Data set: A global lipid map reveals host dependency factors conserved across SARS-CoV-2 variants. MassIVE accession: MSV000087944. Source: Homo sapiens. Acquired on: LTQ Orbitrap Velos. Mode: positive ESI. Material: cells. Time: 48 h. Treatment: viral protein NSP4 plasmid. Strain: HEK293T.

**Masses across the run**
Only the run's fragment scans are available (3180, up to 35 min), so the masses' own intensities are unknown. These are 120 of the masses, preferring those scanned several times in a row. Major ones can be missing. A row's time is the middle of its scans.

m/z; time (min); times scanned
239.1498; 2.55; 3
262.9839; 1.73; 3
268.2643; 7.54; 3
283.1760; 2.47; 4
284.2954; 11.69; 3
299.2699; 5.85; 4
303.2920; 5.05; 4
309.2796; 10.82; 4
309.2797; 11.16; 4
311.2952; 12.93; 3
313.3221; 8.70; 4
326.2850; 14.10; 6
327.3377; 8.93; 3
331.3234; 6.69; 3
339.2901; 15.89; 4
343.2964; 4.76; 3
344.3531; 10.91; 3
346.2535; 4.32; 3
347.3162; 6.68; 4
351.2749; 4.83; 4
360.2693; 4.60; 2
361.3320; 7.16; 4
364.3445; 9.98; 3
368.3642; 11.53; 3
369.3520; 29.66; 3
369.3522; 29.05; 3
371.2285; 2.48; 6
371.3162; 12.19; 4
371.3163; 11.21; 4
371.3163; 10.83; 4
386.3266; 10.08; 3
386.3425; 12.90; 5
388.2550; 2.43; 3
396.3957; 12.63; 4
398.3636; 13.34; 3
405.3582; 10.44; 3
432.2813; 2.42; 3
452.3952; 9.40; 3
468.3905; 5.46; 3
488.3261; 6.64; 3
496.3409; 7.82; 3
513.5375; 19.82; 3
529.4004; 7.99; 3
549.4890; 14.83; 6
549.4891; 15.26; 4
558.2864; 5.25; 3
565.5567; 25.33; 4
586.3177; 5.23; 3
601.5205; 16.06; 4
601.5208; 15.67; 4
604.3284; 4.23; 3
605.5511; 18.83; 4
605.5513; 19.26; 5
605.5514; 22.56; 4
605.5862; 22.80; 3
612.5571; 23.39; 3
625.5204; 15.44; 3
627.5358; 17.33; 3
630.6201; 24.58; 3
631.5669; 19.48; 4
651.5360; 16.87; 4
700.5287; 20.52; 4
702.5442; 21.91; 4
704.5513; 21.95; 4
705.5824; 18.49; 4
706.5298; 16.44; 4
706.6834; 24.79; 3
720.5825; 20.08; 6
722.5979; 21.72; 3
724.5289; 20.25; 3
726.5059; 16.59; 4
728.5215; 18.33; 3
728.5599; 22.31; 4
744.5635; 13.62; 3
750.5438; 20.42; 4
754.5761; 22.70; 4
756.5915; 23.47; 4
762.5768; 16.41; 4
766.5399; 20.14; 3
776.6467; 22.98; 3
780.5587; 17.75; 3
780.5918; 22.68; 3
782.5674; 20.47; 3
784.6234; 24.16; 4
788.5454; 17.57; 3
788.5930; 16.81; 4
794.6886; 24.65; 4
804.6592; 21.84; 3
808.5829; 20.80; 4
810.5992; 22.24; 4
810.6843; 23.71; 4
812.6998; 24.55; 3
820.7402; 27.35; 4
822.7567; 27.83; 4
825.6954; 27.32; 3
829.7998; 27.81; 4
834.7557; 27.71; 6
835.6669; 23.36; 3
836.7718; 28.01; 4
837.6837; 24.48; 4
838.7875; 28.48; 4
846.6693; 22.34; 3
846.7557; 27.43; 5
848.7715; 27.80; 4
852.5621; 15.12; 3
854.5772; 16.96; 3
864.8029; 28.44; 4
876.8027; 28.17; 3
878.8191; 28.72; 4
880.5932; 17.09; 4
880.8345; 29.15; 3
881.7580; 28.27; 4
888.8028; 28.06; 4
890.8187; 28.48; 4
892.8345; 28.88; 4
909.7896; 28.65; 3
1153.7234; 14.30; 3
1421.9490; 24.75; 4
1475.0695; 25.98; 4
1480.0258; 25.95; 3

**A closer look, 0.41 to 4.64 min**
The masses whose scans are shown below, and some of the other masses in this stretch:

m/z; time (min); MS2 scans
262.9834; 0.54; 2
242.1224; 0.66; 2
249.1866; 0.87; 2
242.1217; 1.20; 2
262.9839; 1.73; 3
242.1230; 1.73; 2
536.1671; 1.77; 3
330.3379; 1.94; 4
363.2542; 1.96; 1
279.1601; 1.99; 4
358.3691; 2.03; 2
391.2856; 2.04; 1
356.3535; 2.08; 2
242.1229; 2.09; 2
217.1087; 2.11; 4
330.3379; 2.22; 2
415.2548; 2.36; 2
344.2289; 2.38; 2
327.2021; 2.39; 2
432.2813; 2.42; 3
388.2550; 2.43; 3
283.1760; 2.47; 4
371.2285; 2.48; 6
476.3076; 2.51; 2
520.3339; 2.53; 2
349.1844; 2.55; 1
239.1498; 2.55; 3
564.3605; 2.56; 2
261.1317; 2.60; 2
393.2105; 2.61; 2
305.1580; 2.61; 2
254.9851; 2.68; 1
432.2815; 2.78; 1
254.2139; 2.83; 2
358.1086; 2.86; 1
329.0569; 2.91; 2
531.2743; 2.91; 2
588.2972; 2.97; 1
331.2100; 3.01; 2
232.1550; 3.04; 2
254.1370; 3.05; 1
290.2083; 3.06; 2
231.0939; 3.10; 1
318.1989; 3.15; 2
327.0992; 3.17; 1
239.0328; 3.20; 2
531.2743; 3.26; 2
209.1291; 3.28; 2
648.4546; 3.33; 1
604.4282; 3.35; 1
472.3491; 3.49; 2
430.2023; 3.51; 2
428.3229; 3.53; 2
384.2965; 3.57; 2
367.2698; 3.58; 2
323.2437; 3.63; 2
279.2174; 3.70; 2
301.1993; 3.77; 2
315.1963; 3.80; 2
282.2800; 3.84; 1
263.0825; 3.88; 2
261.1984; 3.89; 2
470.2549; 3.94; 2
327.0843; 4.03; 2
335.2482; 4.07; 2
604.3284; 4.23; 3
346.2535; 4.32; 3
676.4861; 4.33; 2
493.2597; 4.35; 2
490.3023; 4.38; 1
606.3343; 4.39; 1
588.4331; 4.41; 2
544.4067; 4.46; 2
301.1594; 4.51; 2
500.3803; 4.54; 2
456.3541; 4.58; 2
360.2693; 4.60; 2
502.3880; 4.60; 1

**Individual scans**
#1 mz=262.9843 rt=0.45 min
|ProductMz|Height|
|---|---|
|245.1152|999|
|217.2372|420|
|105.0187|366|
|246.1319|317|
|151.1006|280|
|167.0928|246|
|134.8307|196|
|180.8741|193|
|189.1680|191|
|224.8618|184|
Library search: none. Formula: undetermined. Low-mass fragments fit 105.0187 C3H5O4+.

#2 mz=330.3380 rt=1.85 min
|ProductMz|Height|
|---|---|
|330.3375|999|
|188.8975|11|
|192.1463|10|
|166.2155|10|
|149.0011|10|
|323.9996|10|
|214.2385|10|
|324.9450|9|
Best ion formula, uncertain: C20H44NO2+. A better scan would help confirm this.

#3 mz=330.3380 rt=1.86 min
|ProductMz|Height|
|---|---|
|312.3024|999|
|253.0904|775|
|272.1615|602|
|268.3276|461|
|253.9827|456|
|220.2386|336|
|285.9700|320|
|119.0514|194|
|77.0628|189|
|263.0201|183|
Best ion formula, uncertain: C20H44NO2+. A better scan would help confirm this. Much of the strong signal is not assigned to this ion.

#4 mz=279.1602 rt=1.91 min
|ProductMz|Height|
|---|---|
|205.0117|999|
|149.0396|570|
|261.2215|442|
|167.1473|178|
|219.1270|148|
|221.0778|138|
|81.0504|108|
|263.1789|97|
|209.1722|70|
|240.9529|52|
Best ion formula, uncertain: C16H23O4+. A better scan would help confirm this. Much of the strong signal is not assigned to this ion.

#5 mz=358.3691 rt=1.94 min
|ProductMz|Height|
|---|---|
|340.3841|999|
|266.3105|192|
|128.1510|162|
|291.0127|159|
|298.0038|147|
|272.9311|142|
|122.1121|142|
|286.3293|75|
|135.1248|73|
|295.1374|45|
Best ion formula, uncertain: C22H48NO2+. A better scan would help confirm this. Much of the strong signal is not assigned to this ion.

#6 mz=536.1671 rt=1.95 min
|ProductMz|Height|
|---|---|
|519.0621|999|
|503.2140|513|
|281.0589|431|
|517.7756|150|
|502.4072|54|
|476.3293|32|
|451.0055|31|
Likely siloxane background ion. A better scan would help confirm this. Confidence 0.93.

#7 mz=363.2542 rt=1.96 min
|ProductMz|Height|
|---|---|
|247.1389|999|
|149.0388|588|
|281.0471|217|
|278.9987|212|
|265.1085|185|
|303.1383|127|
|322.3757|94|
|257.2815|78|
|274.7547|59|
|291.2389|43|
Best ion formula, uncertain: C22H35O4+. A better scan would help confirm this. Much of the strong signal is not assigned to this ion.

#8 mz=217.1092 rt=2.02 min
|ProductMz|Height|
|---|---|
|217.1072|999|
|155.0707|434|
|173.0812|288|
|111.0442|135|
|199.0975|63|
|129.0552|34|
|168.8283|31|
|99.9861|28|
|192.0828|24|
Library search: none. Formula: undetermined. Low-mass fragments fit 173.0812 C8H13O4+, 155.0707 C8H11O3+, 129.0552 C6H9O3+.

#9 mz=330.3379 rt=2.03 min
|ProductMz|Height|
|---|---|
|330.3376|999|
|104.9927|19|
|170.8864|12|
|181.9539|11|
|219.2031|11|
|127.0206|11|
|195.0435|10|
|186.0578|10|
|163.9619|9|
Best ion formula, uncertain: C20H44NO2+. A better scan would help confirm this.

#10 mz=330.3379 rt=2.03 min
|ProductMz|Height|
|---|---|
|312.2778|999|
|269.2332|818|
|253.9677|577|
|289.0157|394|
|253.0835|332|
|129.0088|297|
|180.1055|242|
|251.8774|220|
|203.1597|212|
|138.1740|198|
Best ion formula, uncertain: C20H44NO2+. A better scan would help confirm this. Much of the strong signal is not assigned to this ion.

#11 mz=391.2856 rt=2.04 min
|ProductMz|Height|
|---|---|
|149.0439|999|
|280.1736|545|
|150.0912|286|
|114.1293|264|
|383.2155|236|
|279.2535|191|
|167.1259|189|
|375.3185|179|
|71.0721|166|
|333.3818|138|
Best ion formula, uncertain: C24H39O4+. A better scan would help confirm this. Much of the strong signal is not assigned to this ion.

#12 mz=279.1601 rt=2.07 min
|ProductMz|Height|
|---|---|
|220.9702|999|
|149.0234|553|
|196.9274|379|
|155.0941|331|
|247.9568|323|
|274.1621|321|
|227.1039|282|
Best ion formula, uncertain: C16H23O4+. A better scan would help confirm this.

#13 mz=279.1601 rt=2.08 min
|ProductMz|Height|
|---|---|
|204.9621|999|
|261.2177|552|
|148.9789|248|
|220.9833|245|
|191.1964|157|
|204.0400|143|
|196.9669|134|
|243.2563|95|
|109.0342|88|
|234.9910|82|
Best ion formula, uncertain: C16H23O4+. A better scan would help confirm this. Much of the strong signal is not assigned to this ion.

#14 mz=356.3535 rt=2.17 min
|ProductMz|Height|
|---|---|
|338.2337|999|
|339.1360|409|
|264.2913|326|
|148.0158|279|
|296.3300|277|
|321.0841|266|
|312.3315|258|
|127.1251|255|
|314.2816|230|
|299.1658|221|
Best ion formula, uncertain: C22H46NO2+. A better scan would help confirm this. Much of the strong signal is not assigned to this ion.

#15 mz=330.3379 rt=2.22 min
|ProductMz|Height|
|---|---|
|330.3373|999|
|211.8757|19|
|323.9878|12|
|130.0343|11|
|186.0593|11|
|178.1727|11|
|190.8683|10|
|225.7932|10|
Best ion formula, uncertain: C20H44NO2+. A better scan would help confirm this.

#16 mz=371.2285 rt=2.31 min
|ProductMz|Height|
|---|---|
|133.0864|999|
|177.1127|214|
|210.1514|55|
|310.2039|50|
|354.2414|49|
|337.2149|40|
The ion is C16H35O9+. A better scan would help confirm this. Confidence 0.92.

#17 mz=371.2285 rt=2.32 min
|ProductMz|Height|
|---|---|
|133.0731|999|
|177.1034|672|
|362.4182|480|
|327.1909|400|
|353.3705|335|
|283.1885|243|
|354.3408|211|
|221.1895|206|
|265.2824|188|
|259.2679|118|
The ion is C16H35O9+. A better scan would help confirm this. Much of the strong signal is not assigned to this ion.

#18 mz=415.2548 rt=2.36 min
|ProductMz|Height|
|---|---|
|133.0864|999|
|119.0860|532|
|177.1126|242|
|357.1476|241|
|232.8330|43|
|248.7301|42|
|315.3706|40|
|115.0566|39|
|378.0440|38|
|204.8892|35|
[M+H]+ of C18H38O10, probably Nonaethylene glycol, OCCOCCOCCOCCOCCOCCOCCOCCOCCO. Confidence 0.84.
Ranked candidates for C18H38O10 [M+H]+:
- Nonaethylene glycol, OCCOCCOCCOCCOCCOCCOCCOCCOCCO 84%
- something else 16%

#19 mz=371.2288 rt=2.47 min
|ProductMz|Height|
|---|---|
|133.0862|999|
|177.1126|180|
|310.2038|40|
[M+H]+ of C16H34O9; best candidate, uncertain: Octaethylene glycol, OCCOCCOCCOCCOCCOCCOCCOCCO. Confidence 0.66.
Ranked candidates for C16H34O9 [M+H]+:
- Octaethylene glycol, OCCOCCOCCOCCOCCOCCOCCOCCO 66%
- CCOCCOCCOCCOOCCOCCOCCOCCO 3%
- something else 31%

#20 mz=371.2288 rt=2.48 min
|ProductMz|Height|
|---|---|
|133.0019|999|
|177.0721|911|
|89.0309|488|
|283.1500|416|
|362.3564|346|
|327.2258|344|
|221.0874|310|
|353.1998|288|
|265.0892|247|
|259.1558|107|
The ion is C16H35O9+. A better scan would help confirm this. Much of the strong signal is not assigned to this ion.

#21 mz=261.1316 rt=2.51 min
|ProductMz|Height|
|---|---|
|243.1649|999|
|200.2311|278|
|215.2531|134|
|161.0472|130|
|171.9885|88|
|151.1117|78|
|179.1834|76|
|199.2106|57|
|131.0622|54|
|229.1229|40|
Best ion formula, uncertain: C10H22NaO6+. A better scan would help confirm this. Much of the strong signal is not assigned to this ion.

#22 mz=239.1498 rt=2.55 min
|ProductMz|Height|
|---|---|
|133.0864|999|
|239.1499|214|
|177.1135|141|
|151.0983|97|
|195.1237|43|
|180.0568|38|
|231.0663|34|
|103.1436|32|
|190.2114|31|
Tentatively pentaethylene glycol, OCCOCCOCCOCCOCCO or a related isomer (C10H22O6, [M+H]+). A better scan would help confirm this. Confidence 0.60.
Ranked candidates for C10H22O6 [M+H]+:
- pentaethylene glycol, OCCOCCOCCOCCOCCO 27%
- something else 73%

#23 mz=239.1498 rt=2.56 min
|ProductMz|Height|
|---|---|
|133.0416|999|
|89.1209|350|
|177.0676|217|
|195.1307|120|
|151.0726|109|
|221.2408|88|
Best ion formula, uncertain: C10H23O6+. A better scan would help confirm this. Much of the strong signal is not assigned to this ion.

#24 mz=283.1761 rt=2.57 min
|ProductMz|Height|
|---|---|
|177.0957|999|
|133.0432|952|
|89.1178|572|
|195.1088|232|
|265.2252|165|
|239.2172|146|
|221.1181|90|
The ion is C12H27O7+. A better scan would help confirm this. Much of the strong signal is not assigned to this ion.

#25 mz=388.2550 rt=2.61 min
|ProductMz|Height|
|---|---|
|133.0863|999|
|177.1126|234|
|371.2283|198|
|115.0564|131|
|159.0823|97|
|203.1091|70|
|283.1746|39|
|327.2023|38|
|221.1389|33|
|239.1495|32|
Elutes with scan 19, and the two masses fit one molecule, C16H34O9, as [M+H]+ there and [M+NH4]+ here. [M+NH4]+ of C16H34O9, probably Octaethylene glycol, OCCOCCOCCOCCOCCOCCOCCOCCO. Confidence 0.89. Likely class: Organooxygen compounds.
Ranked candidates for C16H34O9 [M+NH4]+:
- Octaethylene glycol, OCCOCCOCCOCCOCCOCCOCCOCCO 89%
- something else 11%

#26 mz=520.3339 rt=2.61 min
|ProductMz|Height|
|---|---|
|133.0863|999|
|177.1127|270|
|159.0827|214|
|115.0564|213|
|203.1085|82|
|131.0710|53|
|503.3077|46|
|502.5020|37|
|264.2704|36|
[M+NH4]+ of C22H46O12, probably undecaethylene glycol, OCCOCCOCCOCCOCCOCCOCCOCCOCCOCCOCCO. Confidence 0.80. Likely class: Organooxygen compounds.
Ranked candidates for C22H46O12 [M+NH4]+:
- undecaethylene glycol, OCCOCCOCCOCCOCCOCCOCCOCCOCCOCCOCCO 80%
- something else 20%

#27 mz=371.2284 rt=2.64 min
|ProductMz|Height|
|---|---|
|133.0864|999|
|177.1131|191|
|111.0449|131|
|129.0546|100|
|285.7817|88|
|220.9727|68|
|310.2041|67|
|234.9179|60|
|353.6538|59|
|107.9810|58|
Appears at about the same time as scan 25, and the two masses fit one molecule, C16H34O9, as [M+NH4]+ there and [M+H]+ here. [M+H]+ of C16H34O9; best candidate, uncertain: Octaethylene glycol, OCCOCCOCCOCCOCCOCCOCCOCCO. Confidence 0.64.
Ranked candidates for C16H34O9 [M+H]+:
- Octaethylene glycol, OCCOCCOCCOCCOCCOCCOCCOCCO 64%
- CCOCCOCCOCCOOCCOCCOCCOCCO 3%
- something else 33%

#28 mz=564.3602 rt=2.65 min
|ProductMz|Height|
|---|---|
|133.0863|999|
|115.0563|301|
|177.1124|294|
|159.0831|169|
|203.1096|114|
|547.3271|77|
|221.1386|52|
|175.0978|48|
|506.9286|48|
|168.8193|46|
[M+NH4]+ of C24H50O13, probably dodecaethylene glycol, OCCOCCOCCOCCOCCOCCOCCOCCOCCOCCOCCOCCO. Confidence 0.73. Likely class: Organooxygen compounds.
Ranked candidates for C24H50O13 [M+NH4]+:
- dodecaethylene glycol, OCCOCCOCCOCCOCCOCCOCCOCCOCCOCCOCCOCCO 73%
- something else 27%

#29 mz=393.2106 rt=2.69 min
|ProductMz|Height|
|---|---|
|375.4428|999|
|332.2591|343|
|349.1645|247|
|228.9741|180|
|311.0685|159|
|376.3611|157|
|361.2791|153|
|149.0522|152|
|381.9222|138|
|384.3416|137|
The ion is C16H34NaO9+. This ion alone may not settle the call. Much of the strong signal is not assigned to this ion.

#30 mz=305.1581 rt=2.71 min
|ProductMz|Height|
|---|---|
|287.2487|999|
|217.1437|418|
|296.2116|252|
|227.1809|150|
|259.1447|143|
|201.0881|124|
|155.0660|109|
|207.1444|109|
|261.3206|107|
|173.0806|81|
Best ion formula, uncertain: C12H26NaO7+. This ion alone may not settle the call. Much of the strong signal is not assigned to this ion.

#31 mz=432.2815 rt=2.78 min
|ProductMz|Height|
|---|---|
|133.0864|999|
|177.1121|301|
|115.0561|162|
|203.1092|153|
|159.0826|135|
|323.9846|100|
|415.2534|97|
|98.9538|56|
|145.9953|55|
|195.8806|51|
[M+NH4]+ of C18H38O10, probably Nonaethylene glycol, OCCOCCOCCOCCOCCOCCOCCOCCOCCO. A better scan would help confirm this. Confidence 0.75.
Ranked candidates for C18H38O10 [M+NH4]+:
- Nonaethylene glycol, OCCOCCOCCOCCOCCOCCOCCOCCOCCO 75%
- something else 25%

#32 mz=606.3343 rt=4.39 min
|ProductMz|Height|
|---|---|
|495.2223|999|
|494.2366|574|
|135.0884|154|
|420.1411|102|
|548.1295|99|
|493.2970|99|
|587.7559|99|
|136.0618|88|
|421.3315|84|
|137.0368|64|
Best ion formula, uncertain: C36H46NO7+. The selected precursor is its M+2 isotope peak.

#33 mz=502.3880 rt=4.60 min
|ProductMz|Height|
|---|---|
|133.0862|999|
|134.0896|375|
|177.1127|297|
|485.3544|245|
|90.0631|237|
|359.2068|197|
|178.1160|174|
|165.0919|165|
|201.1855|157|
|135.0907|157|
Best ion formula, uncertain: C24H54NO9+. The selected precursor is its M+2 isotope peak. Confidence 0.71.

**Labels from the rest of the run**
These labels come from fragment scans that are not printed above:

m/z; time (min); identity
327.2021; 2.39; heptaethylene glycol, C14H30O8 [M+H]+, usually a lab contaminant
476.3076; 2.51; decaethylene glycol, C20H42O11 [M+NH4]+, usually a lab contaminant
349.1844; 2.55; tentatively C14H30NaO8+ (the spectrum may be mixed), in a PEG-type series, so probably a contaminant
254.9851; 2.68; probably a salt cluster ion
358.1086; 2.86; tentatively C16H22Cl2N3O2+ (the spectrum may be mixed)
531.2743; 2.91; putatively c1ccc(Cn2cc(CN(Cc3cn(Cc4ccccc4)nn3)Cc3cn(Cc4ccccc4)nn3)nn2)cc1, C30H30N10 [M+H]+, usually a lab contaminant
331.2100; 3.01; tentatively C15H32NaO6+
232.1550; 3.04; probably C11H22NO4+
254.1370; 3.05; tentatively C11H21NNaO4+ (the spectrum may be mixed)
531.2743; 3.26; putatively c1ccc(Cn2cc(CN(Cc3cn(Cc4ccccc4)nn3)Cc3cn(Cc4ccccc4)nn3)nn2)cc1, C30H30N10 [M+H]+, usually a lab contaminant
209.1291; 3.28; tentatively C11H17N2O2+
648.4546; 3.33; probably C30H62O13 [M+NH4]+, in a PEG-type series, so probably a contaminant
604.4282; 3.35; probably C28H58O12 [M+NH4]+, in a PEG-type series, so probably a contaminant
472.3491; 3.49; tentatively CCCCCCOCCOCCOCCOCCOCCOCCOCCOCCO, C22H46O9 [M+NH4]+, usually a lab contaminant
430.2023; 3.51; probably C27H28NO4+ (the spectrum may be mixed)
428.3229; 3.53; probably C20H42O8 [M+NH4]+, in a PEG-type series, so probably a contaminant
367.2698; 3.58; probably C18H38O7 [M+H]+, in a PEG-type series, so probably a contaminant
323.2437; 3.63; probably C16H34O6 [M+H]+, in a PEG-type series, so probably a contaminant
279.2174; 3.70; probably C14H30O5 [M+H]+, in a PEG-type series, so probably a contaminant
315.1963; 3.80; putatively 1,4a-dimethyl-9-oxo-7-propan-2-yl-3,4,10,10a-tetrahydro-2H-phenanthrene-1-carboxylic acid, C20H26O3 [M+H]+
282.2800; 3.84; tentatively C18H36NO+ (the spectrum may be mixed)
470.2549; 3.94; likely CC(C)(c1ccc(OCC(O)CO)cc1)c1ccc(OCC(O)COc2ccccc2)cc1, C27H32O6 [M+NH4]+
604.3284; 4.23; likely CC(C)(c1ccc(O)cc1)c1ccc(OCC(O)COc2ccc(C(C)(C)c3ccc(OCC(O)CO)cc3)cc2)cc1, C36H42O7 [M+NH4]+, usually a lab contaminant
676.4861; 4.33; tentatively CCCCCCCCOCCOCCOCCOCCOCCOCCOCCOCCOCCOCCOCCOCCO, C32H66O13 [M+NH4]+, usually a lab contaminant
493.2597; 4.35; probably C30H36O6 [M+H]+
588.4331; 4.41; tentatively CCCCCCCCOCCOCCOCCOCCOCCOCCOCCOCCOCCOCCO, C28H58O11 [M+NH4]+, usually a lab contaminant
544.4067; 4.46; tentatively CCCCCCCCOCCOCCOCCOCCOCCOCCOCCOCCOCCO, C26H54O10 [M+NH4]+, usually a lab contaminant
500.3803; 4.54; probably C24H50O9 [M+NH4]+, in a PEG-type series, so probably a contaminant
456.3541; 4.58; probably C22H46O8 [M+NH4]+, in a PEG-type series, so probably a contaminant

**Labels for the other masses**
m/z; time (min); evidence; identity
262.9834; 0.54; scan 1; no label
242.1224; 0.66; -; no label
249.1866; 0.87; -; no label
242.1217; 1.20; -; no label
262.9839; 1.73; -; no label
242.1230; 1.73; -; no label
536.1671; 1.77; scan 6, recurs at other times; probably a siloxane background ion (perhaps background, or a peak's tail)
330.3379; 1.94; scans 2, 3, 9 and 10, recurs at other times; tentatively C20H44NO2+ (perhaps background, or a peak's tail)
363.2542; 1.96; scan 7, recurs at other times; tentatively C22H35O4+ (the spectrum may be mixed) (perhaps background, or a peak's tail)
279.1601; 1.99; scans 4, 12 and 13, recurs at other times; tentatively C16H23O4+ (the spectrum may be mixed) (perhaps background, or a peak's tail)
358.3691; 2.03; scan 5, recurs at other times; tentatively C22H48NO2+ (the spectrum may be mixed) (perhaps background, or a peak's tail)
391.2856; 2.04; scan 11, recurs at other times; tentatively C24H39O4+ (the spectrum may be mixed) (perhaps background, or a peak's tail)
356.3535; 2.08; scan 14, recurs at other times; tentatively C22H46NO2+ (the spectrum may be mixed) (perhaps background, or a peak's tail)
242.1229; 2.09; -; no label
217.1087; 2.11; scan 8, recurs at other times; no label (perhaps background, or a peak's tail)
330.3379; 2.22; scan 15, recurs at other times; tentatively C20H44NO2+ (perhaps background, or a peak's tail)
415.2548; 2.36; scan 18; likely Nonaethylene glycol, C18H38O10 [M+H]+, usually a lab contaminant
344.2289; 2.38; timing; probably [M+NH4]+ of the molecule that gives 327.2021 (heptaethylene glycol), usually a lab contaminant
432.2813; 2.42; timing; probably [M+NH4]+ of the molecule that gives 415.2548 (likely Nonaethylene glycol), usually a lab contaminant
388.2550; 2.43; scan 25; likely Octaethylene glycol, C16H34O9 [M+NH4]+, usually a lab contaminant
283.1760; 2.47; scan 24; probably C12H27O7+ (the spectrum may be mixed), in a PEG-type series, so probably a contaminant
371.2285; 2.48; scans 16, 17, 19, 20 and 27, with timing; probably [M+H]+ of the molecule that gives 388.2550 (likely Octaethylene glycol), usually a lab contaminant
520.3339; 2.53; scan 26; likely undecaethylene glycol, C22H46O12 [M+NH4]+, usually a lab contaminant
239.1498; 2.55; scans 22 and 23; tentatively pentaethylene glycol or an isomer, C10H22O6 [M+H]+, usually a lab contaminant
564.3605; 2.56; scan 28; likely dodecaethylene glycol, C24H50O13 [M+NH4]+, usually a lab contaminant
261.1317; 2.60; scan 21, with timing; probably [M+Na]+ of the molecule that gives 239.1498 (tentatively pentaethylene glycol or an isomer), usually a lab contaminant
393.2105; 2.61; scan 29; probably C16H34NaO9+ (the spectrum may be mixed), in a PEG-type series, so probably a contaminant
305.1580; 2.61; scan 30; tentatively C12H26NaO7+ (the spectrum may be mixed), in a PEG-type series, so probably a contaminant
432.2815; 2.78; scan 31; likely Nonaethylene glycol, C18H38O10 [M+NH4]+, usually a lab contaminant
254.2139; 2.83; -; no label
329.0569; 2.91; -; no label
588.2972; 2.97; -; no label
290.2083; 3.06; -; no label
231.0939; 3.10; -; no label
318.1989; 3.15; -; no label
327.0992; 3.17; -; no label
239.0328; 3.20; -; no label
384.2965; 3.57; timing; probably [M+NH4]+ of the molecule that gives 367.2698 (C18H38O7), in a PEG-type series, so probably a contaminant
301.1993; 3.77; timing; probably [M+Na]+ of the molecule that gives 279.2174 (C14H30O5), in a PEG-type series, so probably a contaminant
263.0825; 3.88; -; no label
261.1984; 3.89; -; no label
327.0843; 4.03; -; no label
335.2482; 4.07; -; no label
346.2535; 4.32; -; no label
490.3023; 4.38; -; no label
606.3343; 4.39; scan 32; perhaps an isotope peak of C36H46NO7+
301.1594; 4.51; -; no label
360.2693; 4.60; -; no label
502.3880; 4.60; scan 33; perhaps an isotope peak of C24H54NO9+

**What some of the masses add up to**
- At 2.36 min, 2 masses probably come from one molecule, likely Nonaethylene glycol (C18H38O10), usually a lab contaminant: 415.2548 [M+H]+ and 432.2813 [M+NH4]+.
- At 2.39 min, 2 masses probably come from one molecule, heptaethylene glycol (C14H30O8), usually a lab contaminant: 327.2021 [M+H]+ and 344.2289 [M+NH4]+.
- At 2.43 min, 2 masses probably come from one molecule, likely Octaethylene glycol (C16H34O9), usually a lab contaminant: 388.2550 [M+NH4]+ and 371.2285 [M+H]+.
- At 2.55 min, 2 masses probably come from one molecule, tentatively pentaethylene glycol or an isomer (C10H22O6), usually a lab contaminant: 239.1498 [M+H]+ and 261.1317 [M+Na]+.
- At 3.58 min, 2 masses probably come from one molecule, C18H38O7, in a PEG-type series, so probably a contaminant: 367.2698 [M+H]+ and 384.2965 [M+NH4]+.
- At 3.70 min, 2 masses probably come from one molecule, C14H30O5, in a PEG-type series, so probably a contaminant: 279.2174 [M+H]+ and 301.1993 [M+Na]+.